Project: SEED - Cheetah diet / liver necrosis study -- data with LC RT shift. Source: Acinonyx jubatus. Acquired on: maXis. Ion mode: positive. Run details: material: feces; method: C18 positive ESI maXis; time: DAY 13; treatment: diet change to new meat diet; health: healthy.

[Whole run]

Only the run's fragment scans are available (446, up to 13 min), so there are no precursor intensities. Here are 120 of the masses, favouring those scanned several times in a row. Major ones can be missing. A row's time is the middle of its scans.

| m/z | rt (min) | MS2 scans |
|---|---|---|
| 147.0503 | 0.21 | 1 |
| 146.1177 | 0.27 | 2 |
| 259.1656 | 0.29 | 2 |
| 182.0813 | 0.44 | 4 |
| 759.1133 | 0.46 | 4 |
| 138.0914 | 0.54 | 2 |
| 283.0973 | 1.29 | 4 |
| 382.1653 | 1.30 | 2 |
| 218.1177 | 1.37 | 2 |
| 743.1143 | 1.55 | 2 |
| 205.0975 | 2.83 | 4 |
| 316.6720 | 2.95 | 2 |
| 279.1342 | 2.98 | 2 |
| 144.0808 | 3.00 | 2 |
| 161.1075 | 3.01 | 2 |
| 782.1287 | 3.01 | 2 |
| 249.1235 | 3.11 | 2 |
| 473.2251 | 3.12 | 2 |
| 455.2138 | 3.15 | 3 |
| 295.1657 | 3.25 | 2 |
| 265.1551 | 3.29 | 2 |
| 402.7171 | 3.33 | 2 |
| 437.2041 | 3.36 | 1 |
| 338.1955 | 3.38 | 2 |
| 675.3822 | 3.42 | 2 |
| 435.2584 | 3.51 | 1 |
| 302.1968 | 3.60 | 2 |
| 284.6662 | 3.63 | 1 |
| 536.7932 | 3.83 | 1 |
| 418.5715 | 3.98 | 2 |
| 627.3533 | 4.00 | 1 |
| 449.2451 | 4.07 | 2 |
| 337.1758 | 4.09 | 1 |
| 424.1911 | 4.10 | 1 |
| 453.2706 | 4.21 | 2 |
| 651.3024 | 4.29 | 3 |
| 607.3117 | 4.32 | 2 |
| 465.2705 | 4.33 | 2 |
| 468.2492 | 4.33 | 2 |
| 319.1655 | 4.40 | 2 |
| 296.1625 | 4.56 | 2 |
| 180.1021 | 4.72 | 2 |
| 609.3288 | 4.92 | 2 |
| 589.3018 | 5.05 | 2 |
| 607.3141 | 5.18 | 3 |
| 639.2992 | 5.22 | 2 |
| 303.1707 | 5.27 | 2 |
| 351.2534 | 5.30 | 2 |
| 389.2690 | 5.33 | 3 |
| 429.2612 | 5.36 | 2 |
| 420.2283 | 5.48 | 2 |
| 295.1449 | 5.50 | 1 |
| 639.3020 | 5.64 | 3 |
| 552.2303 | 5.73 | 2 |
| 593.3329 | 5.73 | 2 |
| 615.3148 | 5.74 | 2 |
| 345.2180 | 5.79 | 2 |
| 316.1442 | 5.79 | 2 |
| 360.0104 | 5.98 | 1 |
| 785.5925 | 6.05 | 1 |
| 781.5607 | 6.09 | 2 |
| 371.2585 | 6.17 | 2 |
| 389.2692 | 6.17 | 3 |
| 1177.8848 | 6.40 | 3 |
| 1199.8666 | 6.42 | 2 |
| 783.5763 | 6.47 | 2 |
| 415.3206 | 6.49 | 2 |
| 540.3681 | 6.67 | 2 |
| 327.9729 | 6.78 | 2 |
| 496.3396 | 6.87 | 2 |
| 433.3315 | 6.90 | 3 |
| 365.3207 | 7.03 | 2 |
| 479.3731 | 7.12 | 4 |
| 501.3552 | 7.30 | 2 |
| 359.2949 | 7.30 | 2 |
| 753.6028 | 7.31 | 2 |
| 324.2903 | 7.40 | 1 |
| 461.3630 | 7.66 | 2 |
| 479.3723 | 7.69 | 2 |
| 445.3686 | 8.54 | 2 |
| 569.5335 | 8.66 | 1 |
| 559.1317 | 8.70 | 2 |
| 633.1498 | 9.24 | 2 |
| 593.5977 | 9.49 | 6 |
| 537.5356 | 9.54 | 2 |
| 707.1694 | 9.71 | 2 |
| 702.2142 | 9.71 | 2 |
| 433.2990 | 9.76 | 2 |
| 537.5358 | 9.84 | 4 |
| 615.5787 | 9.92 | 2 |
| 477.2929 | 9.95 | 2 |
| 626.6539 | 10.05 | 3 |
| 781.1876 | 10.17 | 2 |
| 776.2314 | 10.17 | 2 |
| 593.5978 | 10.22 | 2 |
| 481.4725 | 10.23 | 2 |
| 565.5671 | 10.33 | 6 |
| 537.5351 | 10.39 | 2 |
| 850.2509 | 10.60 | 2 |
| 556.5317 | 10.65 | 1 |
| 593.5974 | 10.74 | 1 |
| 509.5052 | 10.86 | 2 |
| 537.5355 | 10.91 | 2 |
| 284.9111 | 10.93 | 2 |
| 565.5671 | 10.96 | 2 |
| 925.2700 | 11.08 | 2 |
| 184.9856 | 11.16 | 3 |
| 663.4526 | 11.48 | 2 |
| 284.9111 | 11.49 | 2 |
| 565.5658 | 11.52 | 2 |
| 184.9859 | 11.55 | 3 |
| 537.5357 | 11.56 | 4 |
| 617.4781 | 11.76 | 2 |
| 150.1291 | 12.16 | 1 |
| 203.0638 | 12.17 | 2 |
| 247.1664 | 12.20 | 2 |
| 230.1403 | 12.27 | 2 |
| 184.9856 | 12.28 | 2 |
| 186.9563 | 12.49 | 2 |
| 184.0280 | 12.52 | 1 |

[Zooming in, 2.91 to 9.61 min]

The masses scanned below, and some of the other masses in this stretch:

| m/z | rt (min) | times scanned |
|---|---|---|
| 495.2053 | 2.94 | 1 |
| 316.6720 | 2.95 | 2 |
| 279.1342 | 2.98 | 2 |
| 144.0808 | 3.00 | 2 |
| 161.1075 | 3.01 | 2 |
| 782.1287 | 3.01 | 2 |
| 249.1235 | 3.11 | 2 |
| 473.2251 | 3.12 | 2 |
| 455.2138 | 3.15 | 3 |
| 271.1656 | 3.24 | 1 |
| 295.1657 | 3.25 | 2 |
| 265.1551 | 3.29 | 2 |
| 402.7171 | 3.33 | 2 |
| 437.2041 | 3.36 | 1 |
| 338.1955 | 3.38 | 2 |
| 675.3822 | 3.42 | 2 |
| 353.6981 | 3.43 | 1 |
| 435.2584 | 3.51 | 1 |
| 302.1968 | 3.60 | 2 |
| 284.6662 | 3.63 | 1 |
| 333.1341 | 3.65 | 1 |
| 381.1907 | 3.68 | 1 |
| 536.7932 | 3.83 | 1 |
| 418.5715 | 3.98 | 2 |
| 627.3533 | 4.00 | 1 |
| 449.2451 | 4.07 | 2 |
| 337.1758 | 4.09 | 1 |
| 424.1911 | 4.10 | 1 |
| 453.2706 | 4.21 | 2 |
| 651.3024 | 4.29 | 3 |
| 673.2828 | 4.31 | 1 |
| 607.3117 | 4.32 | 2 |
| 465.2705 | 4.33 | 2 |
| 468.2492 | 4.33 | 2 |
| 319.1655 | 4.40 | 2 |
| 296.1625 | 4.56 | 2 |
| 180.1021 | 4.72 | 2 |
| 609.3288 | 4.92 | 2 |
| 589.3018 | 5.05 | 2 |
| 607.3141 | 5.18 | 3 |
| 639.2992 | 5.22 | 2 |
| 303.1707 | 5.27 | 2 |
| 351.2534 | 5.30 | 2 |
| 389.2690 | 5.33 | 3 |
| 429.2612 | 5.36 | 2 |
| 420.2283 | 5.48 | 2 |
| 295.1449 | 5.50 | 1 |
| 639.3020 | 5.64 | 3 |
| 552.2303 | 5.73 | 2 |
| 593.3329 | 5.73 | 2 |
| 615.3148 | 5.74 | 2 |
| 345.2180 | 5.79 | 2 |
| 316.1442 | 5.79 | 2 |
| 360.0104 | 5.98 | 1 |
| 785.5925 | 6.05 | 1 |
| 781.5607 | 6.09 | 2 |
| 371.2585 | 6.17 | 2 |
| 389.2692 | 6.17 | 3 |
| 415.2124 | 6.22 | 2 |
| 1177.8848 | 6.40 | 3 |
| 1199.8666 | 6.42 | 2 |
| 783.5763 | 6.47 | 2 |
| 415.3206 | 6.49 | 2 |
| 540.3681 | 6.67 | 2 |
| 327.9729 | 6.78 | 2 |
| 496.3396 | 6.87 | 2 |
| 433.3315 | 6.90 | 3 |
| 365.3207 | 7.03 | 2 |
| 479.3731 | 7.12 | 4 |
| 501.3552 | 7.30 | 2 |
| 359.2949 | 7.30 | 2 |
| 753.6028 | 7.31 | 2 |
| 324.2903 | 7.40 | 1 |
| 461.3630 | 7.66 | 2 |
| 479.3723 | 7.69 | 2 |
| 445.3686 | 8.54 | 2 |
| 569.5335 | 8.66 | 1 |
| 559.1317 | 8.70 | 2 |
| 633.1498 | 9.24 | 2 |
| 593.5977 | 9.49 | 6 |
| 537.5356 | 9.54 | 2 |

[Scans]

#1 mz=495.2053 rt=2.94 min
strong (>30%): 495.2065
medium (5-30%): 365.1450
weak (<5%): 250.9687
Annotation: Tentative composition C20H32N4NaO9+. Another ion of the same compound would help confirm this.
Annotated peaks:
495.2065: C20H32N4NaO9+ (precursor)
365.1450: C16H21N4O6+

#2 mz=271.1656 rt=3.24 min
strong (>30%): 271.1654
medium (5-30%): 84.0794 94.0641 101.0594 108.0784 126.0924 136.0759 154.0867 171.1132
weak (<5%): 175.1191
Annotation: Tentative composition C13H23N2O4+.
Annotated peaks:
271.1654: C13H23N2O4+ (precursor)
171.1132: C8H15N2O2+
154.0867: C8H12NO2+
136.0759: C8H10NO+
126.0924: C7H12NO+
101.0594: C5H9O2+

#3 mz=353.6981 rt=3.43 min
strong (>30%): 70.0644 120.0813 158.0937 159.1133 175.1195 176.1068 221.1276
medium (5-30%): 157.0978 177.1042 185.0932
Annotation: By mass alone: 120.0813 C8H10N+. Possible markers: 120.0813 (phenylalanine immonium). No confident formula. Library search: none.

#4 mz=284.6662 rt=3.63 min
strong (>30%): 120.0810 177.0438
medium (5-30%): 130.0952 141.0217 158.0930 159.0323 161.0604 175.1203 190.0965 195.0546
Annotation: No confident formula. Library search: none.

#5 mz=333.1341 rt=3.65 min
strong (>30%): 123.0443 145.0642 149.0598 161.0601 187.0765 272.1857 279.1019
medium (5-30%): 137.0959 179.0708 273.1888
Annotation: Precursor loses 3 H2O to 279.1019, C6H10O4 to 187.0765. By mass alone: 137.0959 C9H13O+, 123.0443 C7H7O2+. No confident formula. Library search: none.

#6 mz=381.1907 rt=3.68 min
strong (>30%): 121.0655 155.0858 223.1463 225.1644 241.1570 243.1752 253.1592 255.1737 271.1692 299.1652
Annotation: By mass alone: 155.0858 C12H11+, 121.0655 C8H9O+. No confident formula. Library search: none.

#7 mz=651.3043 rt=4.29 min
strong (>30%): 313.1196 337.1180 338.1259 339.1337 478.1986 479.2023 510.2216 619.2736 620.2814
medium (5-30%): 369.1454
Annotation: Ion C34H43N4O9+, likely [M+H]+ of C34H42N4O9; structure open.
Ranked candidates for C34H42N4O9 [M+H]+:
COC(=O)C1C(=O)c2c([nH]c(CC3NC(=O)C(C)=C3CCO)c2C)C1c1[nH]c(CC2NC(=O)C(CCO)=C2C)c(C)c1CCC(=O)O (in silico), p=17%
not listed, p=83%
Annotated peaks:
619.2736: C33H39N4O8+ loss of CH4O
510.2216: C27H32N3O7+
369.1454: C20H21N2O5+
339.1337: C19H19N2O4+
338.1259: C19H18N2O4+•
337.1180: C19H17N2O4+
313.1196: C17H17N2O4+

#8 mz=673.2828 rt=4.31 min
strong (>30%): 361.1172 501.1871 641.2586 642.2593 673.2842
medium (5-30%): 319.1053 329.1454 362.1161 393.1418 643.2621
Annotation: Elutes with scan 7, and the two masses fit one molecule, C34H42N4O9, as [M+H]+ there and [M+Na]+ here. So this ion is probably C34H42N4NaO9+.
Annotated peaks:
673.2842: C34H42N4NaO9+ (precursor)
641.2586: C33H38N4NaO8+ loss of CH4O
329.1454: C13H21N4O6+
319.1053: C17H16N2NaO3+

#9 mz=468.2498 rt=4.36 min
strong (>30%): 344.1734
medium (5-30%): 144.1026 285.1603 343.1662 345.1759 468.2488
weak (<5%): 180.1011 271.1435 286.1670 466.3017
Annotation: Tentative composition C26H34N3O5+. May be an in-source fragment.
Annotated peaks:
468.2488: C26H34N3O5+ (precursor)
344.1734: C19H24N2O4+•
343.1662: C19H23N2O4+
285.1603: C17H21N2O2+
271.1435: C16H19N2O2+
180.1011: C10H14NO2+
144.1026: C7H14NO2+

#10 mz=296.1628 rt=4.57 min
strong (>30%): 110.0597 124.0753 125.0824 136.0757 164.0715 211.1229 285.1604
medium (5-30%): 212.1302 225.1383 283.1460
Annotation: By mass alone: 136.0757 C8H10NO+, 125.0824 C5H9N4+. Possible markers: 136.0757 (tyrosine immonium). No confident formula. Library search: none.

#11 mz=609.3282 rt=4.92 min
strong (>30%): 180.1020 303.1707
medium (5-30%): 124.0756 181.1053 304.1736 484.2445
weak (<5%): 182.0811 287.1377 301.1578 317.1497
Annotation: Ion C33H45N4O7+, likely [M+H]+ of C33H44N4O7; structure open.
Annotated peaks:
484.2445: C26H34N3O6+
303.1707: C17H23N2O3+
182.0811: C9H12NO3+
180.1020: C10H14NO2+
124.0756: C7H10NO+

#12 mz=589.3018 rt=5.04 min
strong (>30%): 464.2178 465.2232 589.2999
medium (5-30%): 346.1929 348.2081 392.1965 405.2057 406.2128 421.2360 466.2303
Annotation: Ion C33H41N4O6+, likely [M+H]+ of C33H40N4O6; structure open. Likely class: Tetrapyrroles and derivatives.
Ranked candidates for C33H40N4O6 [M+H]+:
CC=C1C(=CC2=NC(=Cc3[nH]c(CC4NC(=O)C(CC)=C4C)c(C)c3CCC(=O)O)C(CCC(=O)O)=C2C)NC(=O)C1C (in silico), p=13%
not listed, p=87%
Annotated peaks:
589.2999: C33H41N4O6+ (precursor)
464.2178: C26H30N3O5+
406.2128: C24H28N3O3+
405.2057: C26H29O4+
392.1965: C23H26N3O3+
348.2081: C22H26N3O+

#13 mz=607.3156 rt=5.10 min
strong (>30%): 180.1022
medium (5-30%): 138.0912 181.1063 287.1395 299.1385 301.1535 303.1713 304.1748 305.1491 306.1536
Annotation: Ion C33H43N4O7+, likely [M+H]+ of C33H42N4O7; structure open.
Annotated peaks:
305.1491: C16H21N2O4+
303.1713: C17H23N2O3+
301.1535: C17H21N2O3+
299.1385: C17H19N2O3+
287.1395: C16H19N2O3+
180.1022: C10H14NO2+
138.0912: C8H12NO+

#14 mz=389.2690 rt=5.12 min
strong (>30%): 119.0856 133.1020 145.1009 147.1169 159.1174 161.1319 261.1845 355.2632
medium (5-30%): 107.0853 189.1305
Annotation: The ion is C24H37O4+.
Annotated peaks:
261.1845: C17H25O2+
161.1319: C12H17+
159.1174: C12H15+
147.1169: C11H15+
145.1009: C11H13+
133.1020: C10H13+
119.0856: C9H11+
107.0853: C8H11+

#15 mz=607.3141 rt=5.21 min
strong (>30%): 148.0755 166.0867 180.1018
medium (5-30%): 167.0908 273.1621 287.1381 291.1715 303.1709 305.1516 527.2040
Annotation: Tentative composition C33H43N4O7+.
Annotated peaks:
305.1516: C19H19N3O+•
303.1709: C17H23N2O3+
291.1715: C16H23N2O3+
287.1381: C16H19N2O3+
180.1018: C10H14NO2+
166.0867: C9H12NO2+
148.0755: C9H10NO+

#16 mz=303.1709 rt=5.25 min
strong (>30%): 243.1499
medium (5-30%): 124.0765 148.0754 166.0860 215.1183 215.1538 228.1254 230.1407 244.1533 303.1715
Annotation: Tentatively CCC1=C(C)C(=O)NC1=Cc1[nH]c(C)c(CCC(=O)O)c1C or a related isomer (C17H22N2O3, [M+H]+).
Ranked candidates for C17H22N2O3 [M+H]+:
CCC1=C(C)C(=O)NC1=Cc1[nH]c(C)c(CCC(=O)O)c1C, p=10%
CCC1=C(CC)C(=Cc2[nH]cc(CCC(=O)O)c2C)NC1=O, p=4%
CCC1=C(C)C(=O)NC1=Cc1cc(C)c(CCCC(=O)O)[nH]1, p=3%
not listed, p=83%
Annotated peaks:
303.1715: C17H23N2O3+ (precursor)
243.1499: C15H19N2O+ loss of C2H4O2
230.1407: C14H18N2O+•
228.1254: C14H16N2O+•
215.1538: C14H19N2+ loss of C3H4O3
215.1183: C13H15N2O+ loss of C4H8O2
166.0860: C9H12NO2+
148.0754: C9H10NO+
124.0765: C7H10NO+

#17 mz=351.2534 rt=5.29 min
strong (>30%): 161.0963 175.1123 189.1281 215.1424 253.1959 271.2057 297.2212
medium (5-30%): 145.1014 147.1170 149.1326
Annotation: Tentatively Pregnanetriolone, CC(O)C1(O)CCC2C3CCC4CC(O)CCC4(C)C3C(=O)CC21C (C21H34O4, [M+H]+). Likely class: Steroids and steroid derivatives.
Ranked candidates for C21H34O4 [M+H]+:
Pregnanetriolone, CC(O)C1(O)CCC2C3CCC4CC(O)CCC4(C)C3C(=O)CC21C, p=52%
CC(O)C1C(O)CC2C3CCC4CC(O)CCC4(C)C3C(=O)CC21C, p=11%
CC(O)C1CCC2C3CCC4CC(O)CC(O)C4(C)C3C(=O)CC12C, p=4%
not listed, p=33%
Annotated peaks:
297.2212: C21H29O+ loss of 3 H2O
271.2057: C19H27O+
253.1959: C19H25+
189.1281: C13H17O+
175.1123: C12H15O+
161.0963: C11H13O+
149.1326: C11H17+
147.1170: C11H15+
145.1014: C11H13+

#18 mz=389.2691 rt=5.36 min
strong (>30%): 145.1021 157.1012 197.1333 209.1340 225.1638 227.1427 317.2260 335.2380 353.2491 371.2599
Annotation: Tentatively 7-Ketodeoxycholic acid, CC(CCC(=O)O)C1CCC2C3C(=O)CC4CC(O)CCC4(C)C3CC(O)C12C or a related isomer (C24H38O5, [M+H-H2O]+).
Ranked candidates:
7-Ketodeoxycholic acid, CC(CCC(=O)O)C1CCC2C3C(=O)CC4CC(O)CCC4(C)C3CC(O)C12C as [M+H-H2O]+, p=22%
CC(CCC(=O)O)C1CCC2C3=CCC4CC(O)CCC4(C)C3=CC(O)C21C as [M+H]+, p=4%
not listed, p=74%
Annotated peaks:
353.2491: C24H33O2+ loss of 2 H2O
335.2380: C24H31O+ loss of 3 H2O
317.2260: C24H29+
227.1427: C16H19O+
225.1638: C17H21+
197.1333: C15H17+
157.1012: C12H13+
145.1021: C11H13+

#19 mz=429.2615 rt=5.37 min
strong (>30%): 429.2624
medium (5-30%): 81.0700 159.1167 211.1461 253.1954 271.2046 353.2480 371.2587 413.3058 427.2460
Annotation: Tentative composition C24H38NaO5+.
Annotated peaks:
429.2624: C24H38NaO5+ (precursor)
371.2587: C24H35O3+
353.2480: C24H33O2+
271.2046: C19H27O+
253.1954: C19H25+
159.1167: C12H15+
81.0700: C6H9+

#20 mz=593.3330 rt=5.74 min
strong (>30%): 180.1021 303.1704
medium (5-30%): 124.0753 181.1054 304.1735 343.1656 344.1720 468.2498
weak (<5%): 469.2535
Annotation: Tentatively Urobilinogen, CCC1=C(C)C(Cc2[nH]c(Cc3[nH]c(CC4NC(=O)C(C)=C4CC)c(C)c3CCC(=O)O)c(CCC(=O)O)c2C)NC1=O (C33H44N4O6, [M+H]+).
Ranked candidates for C33H44N4O6 [M+H]+:
Urobilinogen, CCC1=C(C)C(Cc2[nH]c(Cc3[nH]c(CC4NC(=O)C(C)=C4CC)c(C)c3CCC(=O)O)c(CCC(=O)O)c2C)NC1=O, p=65%
CCC1=C(C)C(Cc2[nH]c(Cc3[nH]c(CC4NC(=O)C(CC)=C4C)c(C)c3CCC(=O)O)c(CCC(=O)O)c2C)NC1=O, p=6%
not listed, p=29%
Annotated peaks:
468.2498: C26H34N3O5+
343.1656: C19H23N2O4+
303.1704: C17H23N2O3+
180.1021: C10H14NO2+
124.0753: C7H10NO+

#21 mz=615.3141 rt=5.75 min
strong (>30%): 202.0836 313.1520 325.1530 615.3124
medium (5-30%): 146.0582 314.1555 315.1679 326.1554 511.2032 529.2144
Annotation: Appears at about the same time as scan 20, and together they fit one molecule, C33H44N4O6, as [M+H]+ there and [M+Na]+ here. Tentatively Urobilinogen, CCC1=C(C)C(Cc2[nH]c(Cc3[nH]c(CC4NC(=O)C(C)=C4CC)c(C)c3CCC(=O)O)c(CCC(=O)O)c2C)NC1=O (C33H44N4O6, [M+Na]+).
Ranked candidates for C33H44N4O6 [M+Na]+:
Urobilinogen, CCC1=C(C)C(Cc2[nH]c(Cc3[nH]c(CC4NC(=O)C(C)=C4CC)c(C)c3CCC(=O)O)c(CCC(=O)O)c2C)NC1=O, p=54%
CCC1=C(C)C(Cc2[nH]c(Cc3[nH]c(CC4NC(=O)C(CC)=C4C)c(C)c3CCC(=O)O)c(CCC(=O)O)c2C)NC1=O, p=16%
not listed, p=30%
Annotated peaks:
615.3124: C33H44N4NaO6+ (precursor)
325.1530: C17H22N2NaO3+
315.1679: C16H24N2NaO3+
202.0836: C10H13NNaO2+
146.0582: C7H9NNaO+

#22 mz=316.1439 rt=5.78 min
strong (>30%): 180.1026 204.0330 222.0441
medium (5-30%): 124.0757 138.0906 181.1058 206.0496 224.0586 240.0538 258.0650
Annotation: Likely calcium adduct ion: CaC13H26NO5+.

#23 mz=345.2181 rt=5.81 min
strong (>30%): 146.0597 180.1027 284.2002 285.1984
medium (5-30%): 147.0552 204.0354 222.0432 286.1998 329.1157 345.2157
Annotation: Ion C20H29N2O3+, likely [M+H]+ of C20H28N2O3; structure open. A better scan would help confirm this.
Annotated peaks:
345.2157: C20H29N2O3+ (precursor)
284.2002: C19H26NO+ loss of CH3NO2
180.1027: C10H14NO2+
147.0552: C8H7N2O+
146.0597: C9H8NO+

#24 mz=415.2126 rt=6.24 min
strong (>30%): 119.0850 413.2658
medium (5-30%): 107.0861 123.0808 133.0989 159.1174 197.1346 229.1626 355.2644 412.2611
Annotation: Tentative composition C24H31O6+.
Ranked candidates for C24H32O7 [M+H-H2O]+:
COCC(Cc1ccc(OC)c(OC)c1)C(COC)Cc1cc(OC)c2c(c1)OCO2, p=15%
not listed, p=85%
Annotated peaks:
159.1174: C12H15+
123.0808: C8H11O+
119.0850: C9H11+
107.0861: C8H11+

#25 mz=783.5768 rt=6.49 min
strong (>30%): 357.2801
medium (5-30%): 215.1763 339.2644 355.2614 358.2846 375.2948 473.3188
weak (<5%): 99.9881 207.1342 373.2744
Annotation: Tentatively CC(CCC(=O)O)C1CCC2C3C(O)CC4CC(OC(=O)CCC(C)C5CCC6C7C(O)CC8CC(O)CCC8(C)C7CC(O)C56C)CCC4(C)C3CCC12C or a related isomer (C48H78O8, [M+H]+). A better scan would help confirm this.
Ranked candidates for C48H78O8 [M+H]+:
CC(CCC(=O)O)C1CCC2C3C(O)CC4CC(OC(=O)CCC(C)C5CCC6C7C(O)CC8CC(O)CCC8(C)C7CC(O)C56C)CCC4(C)C3CCC12C, p=28%
CC(CCC(=O)OC1CCC2(C)C(C1)CC(O)C1C2CC(O)C2(C)C(C(C)CCC(=O)O)CCC12)C1CCC2C3CCC4CC(O)CCC4(C)C3CC(O)C12C, p=15%
CC(CCC(=O)OC(=O)CCC(C)C1CCC2C3C(O)CC4CC(O)CCC4(C)C3CC(O)C12C)C1CCC2C3C(O)CC4CC(O)CCC4(C)C3CCC12C, p=11%
CC(CCC(=O)OC1CCC2(C)C(C1)CC(O)C1C2CC(O)C2(C)C(C(C)CCC(=O)O)CCC12)C1CCC2C3C(O)CC4CC(O)CCC4(C)C3CCC12C, p=10%
not listed, p=36%
Annotated peaks:
373.2744: C24H37O3+
357.2801: C24H37O2+

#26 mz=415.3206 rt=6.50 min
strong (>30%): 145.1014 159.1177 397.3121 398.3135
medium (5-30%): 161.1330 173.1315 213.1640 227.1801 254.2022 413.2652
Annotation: The ion is C27H43O3+.
Annotated peaks:
254.2022: C19H26+•
227.1801: C17H23+
213.1640: C16H21+
173.1315: C13H17+
161.1330: C12H17+
159.1177: C12H15+
145.1014: C11H13+

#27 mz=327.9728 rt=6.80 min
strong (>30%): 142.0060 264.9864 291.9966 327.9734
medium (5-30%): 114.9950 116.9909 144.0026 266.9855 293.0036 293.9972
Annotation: Ion C9H6Cl2F6NO+, likely [M+H]+ of C9H5Cl2F6NO; structure open.
Ranked candidates for C9H5Cl2F6NO [M+H]+:
2,5-dichloro-4-(1,1,2,3,3,3-hexafluoropropoxy)aniline, Nc1cc(Cl)c(OC(F)(F)C(F)C(F)(F)F)cc1Cl, p=48%
Nc1c(Cl)cc(OC(F)(F)C(F)C(F)(F)F)cc1Cl (in silico), p=3%
not listed, p=49%
Annotated peaks:
327.9734: C9H6Cl2F6NO+ (precursor)
293.0036: C9H6ClF6NO+•
291.9966: C9H5ClF6NO+ loss of HCl
144.0026: C3H5ClF2NO+
142.0060: C6H5ClNO+
114.9950: C5H4ClO+

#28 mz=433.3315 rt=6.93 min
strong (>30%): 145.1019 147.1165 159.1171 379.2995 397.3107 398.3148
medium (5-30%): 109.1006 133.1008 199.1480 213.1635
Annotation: [M+H-H2O]+ of C27H46O5; probably trihydroxycholestanoic acid, CC(CCCC(C)C1CCC2C3C(O)CC4CC(O)CCC4(C)C3CC(O)C12C)C(=O)O or a near isomer.
Ranked candidates:
trihydroxycholestanoic acid, CC(CCCC(C)C1CCC2C3C(O)CC4CC(O)CCC4(C)C3CC(O)C12C)C(=O)O as [M+H-H2O]+, p=13%
3beta,7alpha-Dihydroxy-5-cholestenoate, CC(CCCC(C)C1CCC2C3C(O)C=C4CC(O)CCC4(C)C3CCC12C)C(=O)O as [M+H]+, p=4%
3beta,4beta-dihydroxycholest-5-en-26-oate, CC(CCCC(C)C1CCC2C3CC=C4C(O)C(O)CCC4(C)C3CCC12C)C(=O)O as [M+H]+, p=4%
not listed, p=79%
Annotated peaks:
397.3107: C27H41O2+ loss of 2 H2O
379.2995: C27H39O+ loss of 3 H2O
213.1635: C16H21+
199.1480: C15H19+
159.1171: C12H15+
147.1165: C11H15+
145.1019: C11H13+
133.1008: C10H13+
109.1006: C8H13+

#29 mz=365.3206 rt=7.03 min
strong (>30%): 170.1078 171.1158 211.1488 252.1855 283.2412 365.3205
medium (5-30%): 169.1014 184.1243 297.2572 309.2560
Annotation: Tentative composition C27H41+.
Ranked candidates:
Cc1cc2c(c3c1C(C(C)CCCC(C)C)CC3)CCC1CC(O)CCC21C as [M+H-H2O]+, p=9%
Cc1c2c(cc3c1CCC1(C)C3CCC1C(C)CCCC(C)C)C=CCC2 as [M+H]+, p=5%
not listed, p=86%
Annotated peaks:
365.3205: C27H41+ (precursor)
297.2572: C22H33+ loss of C5H8
283.2412: C21H31+ loss of C6H10
211.1488: C16H19+
184.1243: C14H16+•
169.1014: C13H13+

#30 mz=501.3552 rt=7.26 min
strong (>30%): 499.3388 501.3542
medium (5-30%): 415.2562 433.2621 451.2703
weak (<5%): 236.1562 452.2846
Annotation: The ion is C29H50NaO5+. Another ion of the same compound would help confirm this.

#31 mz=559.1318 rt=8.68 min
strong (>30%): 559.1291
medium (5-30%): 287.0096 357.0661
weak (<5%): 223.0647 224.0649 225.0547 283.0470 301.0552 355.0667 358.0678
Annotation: Likely siloxane background ion. A better scan would help confirm this.

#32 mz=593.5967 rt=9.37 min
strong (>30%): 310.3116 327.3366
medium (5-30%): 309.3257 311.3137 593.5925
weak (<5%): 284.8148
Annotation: [M+H]+ of C38H76N2O2; probably CCCCCCCCCCCCCCCCCC(=O)NCCNC(=O)CCCCCCCCCCCCCCCCC or a near isomer.
Annotated peaks:
593.5925: C38H77N2O2+ (precursor)
327.3366: C20H43N2O+
310.3116: C20H40NO+
309.3257: C20H41N2+

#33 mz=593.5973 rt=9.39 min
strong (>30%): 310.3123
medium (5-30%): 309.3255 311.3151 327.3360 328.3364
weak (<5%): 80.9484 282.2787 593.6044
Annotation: Tentative composition C38H77N2O2+. The call may need more than this one scan.

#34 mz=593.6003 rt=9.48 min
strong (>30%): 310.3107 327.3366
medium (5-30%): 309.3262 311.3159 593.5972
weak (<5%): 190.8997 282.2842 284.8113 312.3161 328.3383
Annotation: [M+H]+ of C38H76N2O2; probably CCCCCCCCCCCCCCCCCC(=O)NCCNC(=O)CCCCCCCCCCCCCCCCC or a near isomer. Likely class: Fatty Acyls.
Annotated peaks:
593.5972: C38H77N2O2+ (precursor)
327.3366: C20H43N2O+
310.3107: C20H40NO+
309.3262: C20H41N2+

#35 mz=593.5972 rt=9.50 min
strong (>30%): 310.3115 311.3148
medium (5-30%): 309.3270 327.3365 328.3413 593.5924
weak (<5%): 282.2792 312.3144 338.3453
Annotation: [M+H]+ of C38H76N2O2; probably CCCCCCCCCCCCCCCCCC(=O)NCCNC(=O)CCCCCCCCCCCCCCCCC or a near isomer.
Annotated peaks:
593.5924: C38H77N2O2+ (precursor)
327.3365: C20H43N2O+
310.3115: C20H40NO+
309.3270: C20H41N2+

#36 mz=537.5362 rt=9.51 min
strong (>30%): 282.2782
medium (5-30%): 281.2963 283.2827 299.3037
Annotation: Tentatively N-[2-(hexadecanoylamino)ethyl]hexadecanamide, CCCCCCCCCCCCCCCC(=O)NCCNC(=O)CCCCCCCCCCCCCCC or a related isomer (C34H68N2O2, [M+H]+).
Annotated peaks:
282.2782: C18H36NO+
281.2963: C18H37N2+

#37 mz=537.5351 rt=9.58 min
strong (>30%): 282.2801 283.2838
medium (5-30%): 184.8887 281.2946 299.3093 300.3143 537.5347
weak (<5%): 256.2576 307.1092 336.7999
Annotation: Tentatively N-[2-(hexadecanoylamino)ethyl]hexadecanamide, CCCCCCCCCCCCCCCC(=O)NCCNC(=O)CCCCCCCCCCCCCCC or a related isomer (C34H68N2O2, [M+H]+). A better scan would help confirm this.
Annotated peaks:
537.5347: C34H69N2O2+ (precursor)
282.2801: C18H36NO+
281.2946: C18H37N2+

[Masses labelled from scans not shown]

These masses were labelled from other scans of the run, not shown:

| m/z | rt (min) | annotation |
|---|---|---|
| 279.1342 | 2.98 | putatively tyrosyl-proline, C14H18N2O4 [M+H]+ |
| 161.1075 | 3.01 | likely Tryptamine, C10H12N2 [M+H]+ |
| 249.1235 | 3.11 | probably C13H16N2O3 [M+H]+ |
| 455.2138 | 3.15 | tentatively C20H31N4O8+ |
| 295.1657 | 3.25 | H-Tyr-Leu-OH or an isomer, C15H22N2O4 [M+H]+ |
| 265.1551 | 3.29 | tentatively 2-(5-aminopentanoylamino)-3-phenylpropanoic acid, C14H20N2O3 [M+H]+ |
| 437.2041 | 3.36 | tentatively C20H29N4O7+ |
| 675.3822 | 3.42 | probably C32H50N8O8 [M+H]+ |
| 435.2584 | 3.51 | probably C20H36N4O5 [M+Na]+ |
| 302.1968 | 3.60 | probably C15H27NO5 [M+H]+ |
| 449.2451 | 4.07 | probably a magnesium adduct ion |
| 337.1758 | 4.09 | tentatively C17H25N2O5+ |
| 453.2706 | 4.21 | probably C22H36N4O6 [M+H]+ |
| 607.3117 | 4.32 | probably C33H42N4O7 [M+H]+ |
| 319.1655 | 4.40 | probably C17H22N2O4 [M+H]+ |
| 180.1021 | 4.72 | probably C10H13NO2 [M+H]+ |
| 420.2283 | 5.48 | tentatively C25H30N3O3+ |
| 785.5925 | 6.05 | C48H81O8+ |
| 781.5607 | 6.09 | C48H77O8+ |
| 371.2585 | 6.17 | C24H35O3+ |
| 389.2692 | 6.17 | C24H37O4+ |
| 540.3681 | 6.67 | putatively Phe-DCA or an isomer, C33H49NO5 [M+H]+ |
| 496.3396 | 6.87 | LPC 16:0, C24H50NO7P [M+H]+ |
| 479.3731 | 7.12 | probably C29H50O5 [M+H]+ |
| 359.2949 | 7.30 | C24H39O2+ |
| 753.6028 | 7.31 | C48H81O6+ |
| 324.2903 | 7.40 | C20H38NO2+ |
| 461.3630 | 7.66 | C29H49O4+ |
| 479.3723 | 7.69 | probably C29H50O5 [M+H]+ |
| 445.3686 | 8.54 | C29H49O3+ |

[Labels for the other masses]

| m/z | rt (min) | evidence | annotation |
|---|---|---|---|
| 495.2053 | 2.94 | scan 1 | tentatively C20H32N4NaO9+ |
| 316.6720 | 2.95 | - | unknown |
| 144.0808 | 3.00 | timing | probably [M+H-NH3]+ of the molecule that gives 161.1075 (likely Tryptamine) |
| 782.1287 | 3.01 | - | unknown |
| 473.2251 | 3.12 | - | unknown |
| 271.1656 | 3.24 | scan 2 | tentatively C13H23N2O4+ |
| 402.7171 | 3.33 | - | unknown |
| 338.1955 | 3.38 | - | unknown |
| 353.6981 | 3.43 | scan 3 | unknown |
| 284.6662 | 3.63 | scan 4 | unknown |
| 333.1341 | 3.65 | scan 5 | unknown |
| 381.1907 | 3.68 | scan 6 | unknown |
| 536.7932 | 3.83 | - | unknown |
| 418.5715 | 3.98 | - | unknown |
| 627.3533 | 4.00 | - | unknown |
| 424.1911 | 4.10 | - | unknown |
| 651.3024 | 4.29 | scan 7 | probably C34H42N4O9 [M+H]+ |
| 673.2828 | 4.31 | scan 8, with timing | probably [M+Na]+ of the molecule that gives 651.3024 (C34H42N4O9) |
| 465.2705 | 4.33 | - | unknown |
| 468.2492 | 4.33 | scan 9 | tentatively C26H34N3O5+ |
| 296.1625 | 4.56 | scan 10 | unknown |
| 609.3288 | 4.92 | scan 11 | probably C33H44N4O7 [M+H]+ |
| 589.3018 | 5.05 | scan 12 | probably C33H40N4O6 [M+H]+ |
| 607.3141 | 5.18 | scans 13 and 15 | probably C33H42N4O7 [M+H]+ |
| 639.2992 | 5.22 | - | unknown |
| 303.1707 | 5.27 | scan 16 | tentatively CCC1=C(C)C(=O)NC1=Cc1[nH]c(C)c(CCC(=O)O)c1C or an isomer, C17H22N2O3 [M+H]+ |
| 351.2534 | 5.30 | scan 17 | tentatively Pregnanetriolone, C21H34O4 [M+H]+ |
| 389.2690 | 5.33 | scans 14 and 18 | tentatively 7-Ketodeoxycholic acid or an isomer, C24H38O5 [M+H-H2O]+ |
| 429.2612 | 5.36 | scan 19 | tentatively C24H38NaO5+ |
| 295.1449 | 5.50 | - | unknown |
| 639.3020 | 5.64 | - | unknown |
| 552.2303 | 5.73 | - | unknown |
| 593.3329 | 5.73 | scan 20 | tentatively Urobilinogen, C33H44N4O6 [M+H]+ |
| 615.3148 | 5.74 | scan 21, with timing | probably [M+Na]+ of the molecule that gives 593.3329 (tentatively Urobilinogen) |
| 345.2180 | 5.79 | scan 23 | probably C20H28N2O3 [M+H]+ |
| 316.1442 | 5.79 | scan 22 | probably a calcium adduct ion |
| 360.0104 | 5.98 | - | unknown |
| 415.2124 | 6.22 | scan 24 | tentatively C24H31O6+ |
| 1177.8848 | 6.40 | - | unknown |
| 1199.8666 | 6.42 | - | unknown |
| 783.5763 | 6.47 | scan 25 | tentatively CC(CCC(=O)O)C1CCC2C3C(O)CC4CC(OC(=O)CCC(C)C5CCC6C7C(O)CC8CC(O)CCC8(C)C7CC(O)C56C)CCC4(C)C3CCC12C or an isomer, C48H78O8 [M+H]+ |
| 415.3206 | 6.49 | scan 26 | C27H43O3+ |
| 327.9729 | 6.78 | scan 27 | probably C9H5Cl2F6NO [M+H]+ |
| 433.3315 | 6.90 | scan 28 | likely trihydroxycholestanoic acid or an isomer, C27H46O5 [M+H-H2O]+ |
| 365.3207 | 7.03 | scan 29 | tentatively C27H41+ |
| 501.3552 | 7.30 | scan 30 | probably C29H50NaO5+ |
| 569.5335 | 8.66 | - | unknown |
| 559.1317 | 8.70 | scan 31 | probably a siloxane background ion |
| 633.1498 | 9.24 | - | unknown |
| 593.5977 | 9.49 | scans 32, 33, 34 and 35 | likely CCCCCCCCCCCCCCCCCC(=O)NCCNC(=O)CCCCCCCCCCCCCCCCC or an isomer, C38H76N2O2 [M+H]+, usually a lab contaminant |
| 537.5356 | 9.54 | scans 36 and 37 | tentatively N-[2-(hexadecanoylamino)ethyl]hexadecanamide or an isomer, C34H68N2O2 [M+H]+, usually a lab contaminant |

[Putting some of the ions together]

- At 3.01 min, 2 masses probably come from one molecule, likely Tryptamine (C10H12N2): 161.1075 [M+H]+ and 144.0808 [M+H-NH3]+.
- At 4.29 min, 2 masses probably come from one molecule, C34H42N4O9: 651.3024 [M+H]+ and 673.2828 [M+Na]+.
- At 5.73 min, 2 masses probably come from one molecule, tentatively Urobilinogen (C33H44N4O6): 593.3329 [M+H]+ and 615.3148 [M+Na]+.